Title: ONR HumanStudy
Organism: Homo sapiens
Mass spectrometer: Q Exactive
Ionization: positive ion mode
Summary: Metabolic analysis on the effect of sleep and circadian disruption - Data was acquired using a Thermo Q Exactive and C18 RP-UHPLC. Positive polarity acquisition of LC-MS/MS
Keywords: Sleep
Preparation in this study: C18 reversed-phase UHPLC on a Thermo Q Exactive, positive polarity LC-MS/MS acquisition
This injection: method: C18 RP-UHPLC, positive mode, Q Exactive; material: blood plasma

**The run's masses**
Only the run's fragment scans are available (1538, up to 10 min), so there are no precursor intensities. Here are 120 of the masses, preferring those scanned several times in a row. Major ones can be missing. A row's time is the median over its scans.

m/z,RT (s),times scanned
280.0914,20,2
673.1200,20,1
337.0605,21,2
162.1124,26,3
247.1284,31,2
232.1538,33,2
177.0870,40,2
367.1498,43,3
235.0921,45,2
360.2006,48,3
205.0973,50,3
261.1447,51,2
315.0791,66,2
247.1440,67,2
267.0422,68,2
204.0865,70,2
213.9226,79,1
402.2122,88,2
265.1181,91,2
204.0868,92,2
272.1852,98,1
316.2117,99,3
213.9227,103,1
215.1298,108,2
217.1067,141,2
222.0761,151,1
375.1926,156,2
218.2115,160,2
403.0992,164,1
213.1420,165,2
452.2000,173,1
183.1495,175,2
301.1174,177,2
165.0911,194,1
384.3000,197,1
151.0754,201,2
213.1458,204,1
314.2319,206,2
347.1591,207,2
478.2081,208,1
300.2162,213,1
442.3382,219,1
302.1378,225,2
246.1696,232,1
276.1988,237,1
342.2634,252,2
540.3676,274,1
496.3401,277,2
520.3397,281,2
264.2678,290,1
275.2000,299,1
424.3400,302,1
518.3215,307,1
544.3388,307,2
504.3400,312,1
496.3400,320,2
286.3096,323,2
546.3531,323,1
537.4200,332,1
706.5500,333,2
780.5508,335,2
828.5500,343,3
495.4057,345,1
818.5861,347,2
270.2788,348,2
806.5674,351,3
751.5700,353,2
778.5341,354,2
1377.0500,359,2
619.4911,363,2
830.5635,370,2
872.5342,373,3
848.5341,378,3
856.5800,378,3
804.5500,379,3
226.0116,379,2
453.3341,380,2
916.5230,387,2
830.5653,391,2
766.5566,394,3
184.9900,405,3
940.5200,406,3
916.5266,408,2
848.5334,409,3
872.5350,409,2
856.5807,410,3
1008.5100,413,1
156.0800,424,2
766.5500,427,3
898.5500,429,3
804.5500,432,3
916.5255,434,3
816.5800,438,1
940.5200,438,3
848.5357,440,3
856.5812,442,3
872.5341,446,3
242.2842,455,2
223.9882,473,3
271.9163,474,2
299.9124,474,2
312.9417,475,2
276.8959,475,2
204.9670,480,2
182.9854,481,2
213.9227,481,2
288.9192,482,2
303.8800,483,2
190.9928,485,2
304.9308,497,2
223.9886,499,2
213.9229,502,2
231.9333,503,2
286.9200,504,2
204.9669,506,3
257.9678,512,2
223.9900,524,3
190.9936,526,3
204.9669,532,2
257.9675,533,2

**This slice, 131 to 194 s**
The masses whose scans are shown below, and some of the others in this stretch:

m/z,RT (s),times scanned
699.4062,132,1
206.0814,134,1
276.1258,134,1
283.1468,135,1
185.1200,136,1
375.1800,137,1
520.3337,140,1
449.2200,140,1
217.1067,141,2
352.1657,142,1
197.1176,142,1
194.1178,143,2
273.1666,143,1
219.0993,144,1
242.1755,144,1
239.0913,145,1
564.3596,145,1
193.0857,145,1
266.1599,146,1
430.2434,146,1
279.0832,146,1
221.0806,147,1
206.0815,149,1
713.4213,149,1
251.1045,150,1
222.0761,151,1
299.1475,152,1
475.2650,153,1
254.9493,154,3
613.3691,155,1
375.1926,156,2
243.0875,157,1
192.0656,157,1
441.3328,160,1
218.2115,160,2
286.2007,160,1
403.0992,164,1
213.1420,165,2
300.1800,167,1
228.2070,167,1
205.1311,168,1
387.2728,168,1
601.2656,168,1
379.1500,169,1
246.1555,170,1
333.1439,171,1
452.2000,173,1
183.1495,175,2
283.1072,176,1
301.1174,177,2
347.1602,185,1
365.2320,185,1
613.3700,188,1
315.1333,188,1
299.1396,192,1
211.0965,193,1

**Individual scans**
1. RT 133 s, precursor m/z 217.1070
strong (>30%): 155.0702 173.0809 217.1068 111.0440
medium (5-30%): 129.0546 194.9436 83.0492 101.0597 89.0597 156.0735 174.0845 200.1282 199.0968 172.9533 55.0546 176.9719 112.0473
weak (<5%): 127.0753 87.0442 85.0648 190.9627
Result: The ion is C10H17O5+.
Fragment ions: m/z 55.0546 C4H7+ | m/z 83.0492 C5H7O+ | m/z 89.0597 C4H9O2+ | m/z 101.0597 C5H9O2+ | m/z 111.0440 C6H7O2+ | m/z 127.0753 C7H11O2+ (loss of C3H6O3) | m/z 129.0546 C6H9O3+ (loss of C4H8O2) | m/z 155.0702 C8H11O3+ (loss of C2H6O2) | m/z 173.0809 C8H13O4+ (loss of C2H4O) | m/z 199.0968 C10H15O4+ (loss of H2O) | m/z 217.1068 precursor

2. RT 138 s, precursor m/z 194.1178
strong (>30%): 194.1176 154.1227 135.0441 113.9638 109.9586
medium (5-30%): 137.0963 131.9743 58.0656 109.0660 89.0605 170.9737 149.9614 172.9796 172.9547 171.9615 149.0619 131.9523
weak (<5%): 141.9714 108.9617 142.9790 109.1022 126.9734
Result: Ion C11H16NO2+, likely [M+H]+ of C11H15NO2; structure open.

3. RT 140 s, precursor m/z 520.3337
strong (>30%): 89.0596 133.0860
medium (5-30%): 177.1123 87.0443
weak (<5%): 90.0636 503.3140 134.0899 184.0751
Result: [M+NH4]+, C22H46O12, OCCOCCOCCOCCOCCOCCOCCOCCOCCOCCOCCO, undecaethylene glycol [level 2] No standard was run, so an isomer is possible.
Fragment ions: m/z 87.0443 C4H7O2+ | m/z 89.0596 C4H9O2+ | m/z 133.0860 C6H13O3+ | m/z 177.1123 C8H17O4+

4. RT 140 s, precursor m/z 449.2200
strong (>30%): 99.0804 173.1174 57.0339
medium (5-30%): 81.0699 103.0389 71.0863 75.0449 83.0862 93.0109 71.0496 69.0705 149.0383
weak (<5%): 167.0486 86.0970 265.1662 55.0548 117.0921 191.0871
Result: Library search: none. No confident formula. Low-mass fragments fit 173.1174 C9H17O3+, 103.0389 C4H7O3+, 83.0862 C6H11+, 81.0699 C6H9+, 75.0449 C3H7O2+, 71.0863 C5H11+, 71.0496 C4H7O+, 69.0705 C5H9+, 57.0339 C3H5O+.

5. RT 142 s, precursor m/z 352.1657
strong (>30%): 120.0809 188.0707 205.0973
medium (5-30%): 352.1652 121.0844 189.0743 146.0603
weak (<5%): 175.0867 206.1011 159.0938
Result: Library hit: H-phe-trp-oh; C20H21N3O3; [M+H]+; NC(Cc1ccccc1)C(=O)NC(Cc1c[nH]c2ccccc12)C(=O)O.
Fragment ions: m/z 120.0809 C8H10N+ phenylalanine immonium | m/z 146.0603 C9H8NO+ | m/z 175.0867 C10H11N2O+ | m/z 188.0707 C11H10NO2+ | m/z 205.0973 C11H13N2O2+ | m/z 352.1652 precursor

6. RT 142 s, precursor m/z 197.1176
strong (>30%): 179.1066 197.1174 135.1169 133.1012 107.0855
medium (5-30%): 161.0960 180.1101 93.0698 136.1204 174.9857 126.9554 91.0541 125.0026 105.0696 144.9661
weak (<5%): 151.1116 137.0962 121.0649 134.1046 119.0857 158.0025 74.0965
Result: Putatively Loliolide (C11H16O3, [M+H]+): C12=CC(=O)OC1(C)CC(O)CC2(C)C.
Fragment ions: m/z 91.0541 C7H7+ | m/z 93.0698 C7H9+ | m/z 105.0696 C8H9+ (loss of C3H8O3) | m/z 107.0855 C8H11+ (loss of C3H6O3) | m/z 119.0857 C9H11+ (loss of C2H6O3) | m/z 121.0649 C8H9O+ (loss of C3H8O2) | m/z 133.1012 C10H13+ (loss of CH2O2 + H2O) | m/z 135.1169 C10H15+ (loss of CH2O3) | m/z 137.0962 C9H13O+ (loss of C2H4O2) | m/z 151.1116 C10H15O+ (loss of CH2O2) | m/z 161.0960 C11H13O+ (loss of 2 H2O) | m/z 179.1066 C11H15O2+ (loss of H2O) | m/z 197.1174 precursor

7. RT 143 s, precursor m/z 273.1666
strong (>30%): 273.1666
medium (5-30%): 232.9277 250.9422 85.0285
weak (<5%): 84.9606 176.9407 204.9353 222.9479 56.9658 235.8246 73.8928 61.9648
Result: Likely inorganic or metal-containing ion.

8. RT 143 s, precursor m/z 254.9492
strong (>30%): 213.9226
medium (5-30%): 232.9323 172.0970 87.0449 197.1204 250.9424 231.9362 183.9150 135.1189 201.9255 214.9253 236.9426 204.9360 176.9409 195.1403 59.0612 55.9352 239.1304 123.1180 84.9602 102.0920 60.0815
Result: Likely inorganic or metal-containing ion. This scan alone may not settle the call.

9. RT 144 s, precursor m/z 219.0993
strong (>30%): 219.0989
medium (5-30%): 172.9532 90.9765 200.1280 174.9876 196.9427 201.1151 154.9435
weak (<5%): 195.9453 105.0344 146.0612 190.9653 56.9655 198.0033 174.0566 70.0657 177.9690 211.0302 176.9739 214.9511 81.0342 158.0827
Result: Elutes with scan 6, and together they fit one molecule, C11H16O3, as [M+H]+ there and [M+Na]+ here. Without that clue: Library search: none. No confident formula. Low-mass fragments fit 81.0342 C5H5O+, 70.0657 C4H8N+.

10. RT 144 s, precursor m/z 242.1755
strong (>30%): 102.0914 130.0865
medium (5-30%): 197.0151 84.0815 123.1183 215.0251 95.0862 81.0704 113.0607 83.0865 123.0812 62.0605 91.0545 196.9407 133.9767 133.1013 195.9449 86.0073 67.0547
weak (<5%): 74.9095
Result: The ion is C13H24NO3+.
Fragment ions: m/z 62.0605 C2H8NO+ | m/z 67.0547 C5H7+ | m/z 81.0704 C6H9+ | m/z 83.0865 C6H11+ | m/z 84.0815 C5H10N+ | m/z 91.0545 C7H7+ | m/z 95.0862 C7H11+ | m/z 102.0914 C5H12NO+ | m/z 123.0812 C8H11O+ | m/z 130.0865 C6H12NO2+ | m/z 133.1013 C10H13+
Ranked candidates for C13H23NO3 [M+H]+: 1-(heptanoylamino)cyclopentane-1-carboxylic acid, CCCCCCC(=O)NC1(C(=O)O)CCCC1, p=0.10 | other, p=0.90

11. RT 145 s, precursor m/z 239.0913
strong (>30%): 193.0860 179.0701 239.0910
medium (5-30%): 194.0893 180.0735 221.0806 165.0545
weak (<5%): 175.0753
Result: Level 3: related to the [M+H-H2O]+ ion of 3-hydroxy-4,6-nonadienoic acid, CCC=CC=CC(O)CC(=O)O, with +C3H2O3 (+86.0004 Da). (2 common, 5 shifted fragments) That gives C12H15O5+. The scaffold is a hypothesis.
Fragment ions: m/z 165.0545 C9H9O3+ (loss of C3H6O2) | m/z 179.0701 C10H11O3+ (loss of C2H4O2) | m/z 193.0860 C11H13O3+ (loss of CH2O2) | m/z 221.0806 C12H13O4+ (loss of H2O) | m/z 239.0910 precursor

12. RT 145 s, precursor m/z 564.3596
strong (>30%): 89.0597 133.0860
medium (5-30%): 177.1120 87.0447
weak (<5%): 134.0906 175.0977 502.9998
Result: Tentative: dodecaethylene glycol (C24H50O13, [M+NH4]+), OCCOCCOCCOCCOCCOCCOCCOCCOCCOCCOCCOCCO, or a close isomer.
Fragment ions: m/z 87.0447 C4H7O2+ | m/z 89.0597 C4H9O2+ | m/z 133.0860 C6H13O3+ | m/z 177.1120 C8H17O4+

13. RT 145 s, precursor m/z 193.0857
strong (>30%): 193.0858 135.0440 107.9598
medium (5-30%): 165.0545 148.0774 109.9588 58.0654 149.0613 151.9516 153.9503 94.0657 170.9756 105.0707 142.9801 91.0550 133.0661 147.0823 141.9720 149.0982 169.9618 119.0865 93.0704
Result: The ion is C11H13O3+. May be an in-source fragment.

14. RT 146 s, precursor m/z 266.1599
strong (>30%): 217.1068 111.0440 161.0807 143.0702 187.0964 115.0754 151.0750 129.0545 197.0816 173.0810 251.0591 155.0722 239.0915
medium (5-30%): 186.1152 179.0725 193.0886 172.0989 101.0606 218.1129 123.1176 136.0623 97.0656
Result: Ion C11H24NO6+, likely [M+NH4]+ of C11H20O6; structure open.
Fragment ions: m/z 97.0656 C6H9O+ | m/z 101.0606 C5H9O2+ | m/z 111.0440 C6H7O2+ | m/z 115.0754 C6H11O2+ | m/z 123.1176 C9H15+ | m/z 129.0545 C6H9O3+ | m/z 143.0702 C7H11O3+ | m/z 151.0750 C9H11O2+ | m/z 161.0807 C7H13O4+ | m/z 173.0810 C8H13O4+ | m/z 187.0964 C9H15O4+ | m/z 217.1068 C10H17O5+
Ranked candidates for C11H20O6 [M+NH4]+: O=C(O)CCCCCC(=O)OCCOCCO (in silico), p=0.09 | 6-O-[2-(2-hydroxyethoxy)ethyl] 1-O-methyl hexanedioate, COC(=O)CCCCC(=O)OCCOCCO (in silico), p=0.04 | COCCOC(=O)CCCCC(=O)OCCO (in silico), p=0.03 | other, p=0.84

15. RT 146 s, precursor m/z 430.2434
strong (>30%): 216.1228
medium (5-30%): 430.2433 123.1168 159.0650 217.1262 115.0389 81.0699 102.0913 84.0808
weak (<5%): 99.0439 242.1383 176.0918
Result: Likely COC(=O)CCC(=O)OCCN1C(C)(C)CC(OC(=O)CCC(=O)OC)CC1(C)C (C21H35NO8, [M+H]+).
Fragment ions: m/z 81.0699 C6H9+ | m/z 84.0808 C5H10N+ tetrahydropyridinium (piperidine type) | m/z 99.0439 C5H7O2+ | m/z 102.0913 C5H12NO+ | m/z 115.0389 C5H7O3+ | m/z 123.1168 C9H15+ | m/z 159.0650 C7H11O4+ | m/z 216.1228 C10H18NO4+ | m/z 242.1383 C12H20NO4+ | m/z 430.2433 precursor
Ranked candidates for C21H35NO8 [M+H]+: COC(=O)CCC(=O)OCCN1C(C)(C)CC(OC(=O)CCC(=O)OC)CC1(C)C, p=0.78 | other, p=0.22

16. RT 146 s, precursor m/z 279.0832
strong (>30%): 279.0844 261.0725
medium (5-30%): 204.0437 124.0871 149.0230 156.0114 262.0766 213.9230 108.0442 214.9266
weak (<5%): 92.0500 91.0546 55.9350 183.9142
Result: Best ion formula, uncertain: C12H16NaO6+.

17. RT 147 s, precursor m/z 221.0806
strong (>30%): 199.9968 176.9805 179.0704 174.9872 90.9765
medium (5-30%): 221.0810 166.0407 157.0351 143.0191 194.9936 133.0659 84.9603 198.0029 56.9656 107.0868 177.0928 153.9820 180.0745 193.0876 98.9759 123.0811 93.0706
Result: The ion is C12H13O4+. This ion alone may not settle the call. Some main peaks are unassigned, so the spectrum may be mixed.

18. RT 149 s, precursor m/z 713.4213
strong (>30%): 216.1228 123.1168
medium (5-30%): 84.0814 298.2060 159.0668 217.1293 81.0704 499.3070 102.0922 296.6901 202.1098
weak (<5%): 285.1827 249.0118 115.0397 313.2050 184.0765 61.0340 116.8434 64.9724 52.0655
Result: Best ion formula, uncertain: C36H61N2O12+.
Fragment ions: m/z 81.0704 C6H9+ | m/z 84.0814 C5H10N+ | m/z 102.0922 C5H12NO+ | m/z 115.0397 C5H7O3+ | m/z 123.1168 C9H15+ | m/z 184.0765 C12H10NO+ | m/z 216.1228 C10H18NO4+

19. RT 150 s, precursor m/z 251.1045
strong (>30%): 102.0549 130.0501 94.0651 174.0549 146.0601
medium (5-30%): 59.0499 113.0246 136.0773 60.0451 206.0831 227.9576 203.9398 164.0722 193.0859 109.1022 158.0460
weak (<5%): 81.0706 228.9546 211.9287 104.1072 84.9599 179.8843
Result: [M+H]+ of C12H14N2O4; a weak lead is methyl 4-(2-aminophenyl)-2-formamido-4-oxobutanoate, COC(=O)C(CC(=O)c1ccccc1N)NC=O or something close to it.
Fragment ions: m/z 59.0499 C3H7O+ | m/z 60.0451 C2H6NO+ | m/z 81.0706 C6H9+ | m/z 94.0651 C6H8N+ | m/z 102.0549 C4H8NO2+ | m/z 109.1022 C8H13+ | m/z 130.0501 C5H8NO3+ | m/z 146.0601 C9H8NO+ | m/z 174.0549 C10H8NO2+ (loss of C2H7NO2) | m/z 193.0859 C11H13O3+ (loss of CH2N2O)
Ranked candidates for C12H14N2O4 [M+H]+: methyl 4-(2-aminophenyl)-2-formamido-4-oxobutanoate, COC(=O)C(CC(=O)c1ccccc1N)NC=O, p=0.34 | other, p=0.66

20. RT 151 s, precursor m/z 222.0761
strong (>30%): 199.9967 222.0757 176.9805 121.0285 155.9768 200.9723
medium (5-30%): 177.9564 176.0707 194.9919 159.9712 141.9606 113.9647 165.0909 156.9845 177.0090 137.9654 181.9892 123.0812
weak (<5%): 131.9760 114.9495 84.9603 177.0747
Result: Best ion formula, uncertain: C11H12NO4+. This ion alone may not settle the call. Some main peaks are unassigned, so the spectrum may be mixed.

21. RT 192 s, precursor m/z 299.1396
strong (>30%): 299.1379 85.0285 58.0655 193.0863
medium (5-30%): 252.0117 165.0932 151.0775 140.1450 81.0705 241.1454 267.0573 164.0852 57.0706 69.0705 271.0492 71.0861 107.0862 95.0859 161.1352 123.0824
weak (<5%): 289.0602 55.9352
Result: Best ion formula, uncertain: C17H19N2O3+. This scan alone may not settle the call.
Fragment ions: m/z 57.0706 C4H9+ | m/z 58.0655 C3H8N+ | m/z 69.0705 C5H9+ | m/z 71.0861 C5H11+ | m/z 81.0705 C6H9+ | m/z 85.0285 C4H5O2+ | m/z 95.0859 C7H11+ | m/z 107.0862 C8H11+ | m/z 193.0863 C11H13O3+ | m/z 241.1454 C16H19NO+• | m/z 299.1379 precursor

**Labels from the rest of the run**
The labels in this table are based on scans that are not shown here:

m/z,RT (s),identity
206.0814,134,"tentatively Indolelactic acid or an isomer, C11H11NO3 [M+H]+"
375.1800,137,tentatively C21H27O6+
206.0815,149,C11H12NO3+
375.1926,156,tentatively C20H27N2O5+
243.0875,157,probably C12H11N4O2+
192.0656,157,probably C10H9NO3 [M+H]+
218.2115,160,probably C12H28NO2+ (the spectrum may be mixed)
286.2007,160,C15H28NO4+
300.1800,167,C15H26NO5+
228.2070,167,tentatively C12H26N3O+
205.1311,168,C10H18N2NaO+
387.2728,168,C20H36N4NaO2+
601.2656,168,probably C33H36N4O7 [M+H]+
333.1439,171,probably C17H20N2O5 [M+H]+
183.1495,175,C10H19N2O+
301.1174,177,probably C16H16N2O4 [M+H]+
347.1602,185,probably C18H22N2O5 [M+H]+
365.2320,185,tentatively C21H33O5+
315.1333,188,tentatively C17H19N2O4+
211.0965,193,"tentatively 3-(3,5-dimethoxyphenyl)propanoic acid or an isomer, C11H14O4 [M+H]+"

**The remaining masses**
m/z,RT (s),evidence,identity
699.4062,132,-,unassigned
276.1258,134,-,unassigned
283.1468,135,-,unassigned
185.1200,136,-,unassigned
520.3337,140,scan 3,"putatively undecaethylene glycol, C22H46O12 [M+NH4]+, usually a lab contaminant"
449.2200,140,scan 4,unassigned
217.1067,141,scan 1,C10H17O5+
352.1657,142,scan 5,"putatively H-phe-trp-oh, C20H21N3O3 [M+H]+"
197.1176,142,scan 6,"putatively Loliolide, C11H16O3 [M+H]+"
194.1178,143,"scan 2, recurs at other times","probably C11H15NO2 [M+H]+ (perhaps background, or a peak's tail)"
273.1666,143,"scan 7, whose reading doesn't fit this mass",unassigned
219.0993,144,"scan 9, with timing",probably [M+Na]+ of the molecule that gives 197.1176 (putatively Loliolide)
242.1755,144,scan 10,C13H24NO3+
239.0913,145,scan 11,C12H15O5+
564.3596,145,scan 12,"tentatively dodecaethylene glycol or an isomer, C24H50O13 [M+NH4]+, usually a lab contaminant"
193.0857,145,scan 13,probably C11H13O3+
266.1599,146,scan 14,probably C11H20O6 [M+NH4]+
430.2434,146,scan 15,"likely COC(=O)CCC(=O)OCCN1C(C)(C)CC(OC(=O)CCC(=O)OC)CC1(C)C, C21H35NO8 [M+H]+, usually a lab contaminant"
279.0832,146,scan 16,tentatively C12H16NaO6+
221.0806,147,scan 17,probably C12H13O4+ (the spectrum may be mixed)
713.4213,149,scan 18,tentatively C36H61N2O12+
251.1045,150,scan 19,"tentatively methyl 4-(2-aminophenyl)-2-formamido-4-oxobutanoate or an isomer, C12H14N2O4 [M+H]+"
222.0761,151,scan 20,tentatively C11H12NO4+ (the spectrum may be mixed)
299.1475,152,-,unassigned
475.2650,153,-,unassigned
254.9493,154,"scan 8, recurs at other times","probably an inorganic or metal-containing ion (perhaps background, or a peak's tail)"
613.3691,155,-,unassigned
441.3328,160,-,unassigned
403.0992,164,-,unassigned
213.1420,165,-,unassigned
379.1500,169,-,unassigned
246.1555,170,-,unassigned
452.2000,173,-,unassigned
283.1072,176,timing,probably [M+H-H2O]+ of the molecule that gives 301.1174 (C16H16N2O4)
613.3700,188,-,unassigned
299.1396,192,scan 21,tentatively C17H19N2O3+

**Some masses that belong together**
- At 142 s, 2 masses probably come from one molecule, putatively Loliolide (C11H16O3): 197.1176 [M+H]+ and 219.0993 [M+Na]+.
- At 177 s, 2 masses probably come from one molecule, C16H16N2O4: 301.1174 [M+H]+ and 283.1072 [M+H-H2O]+.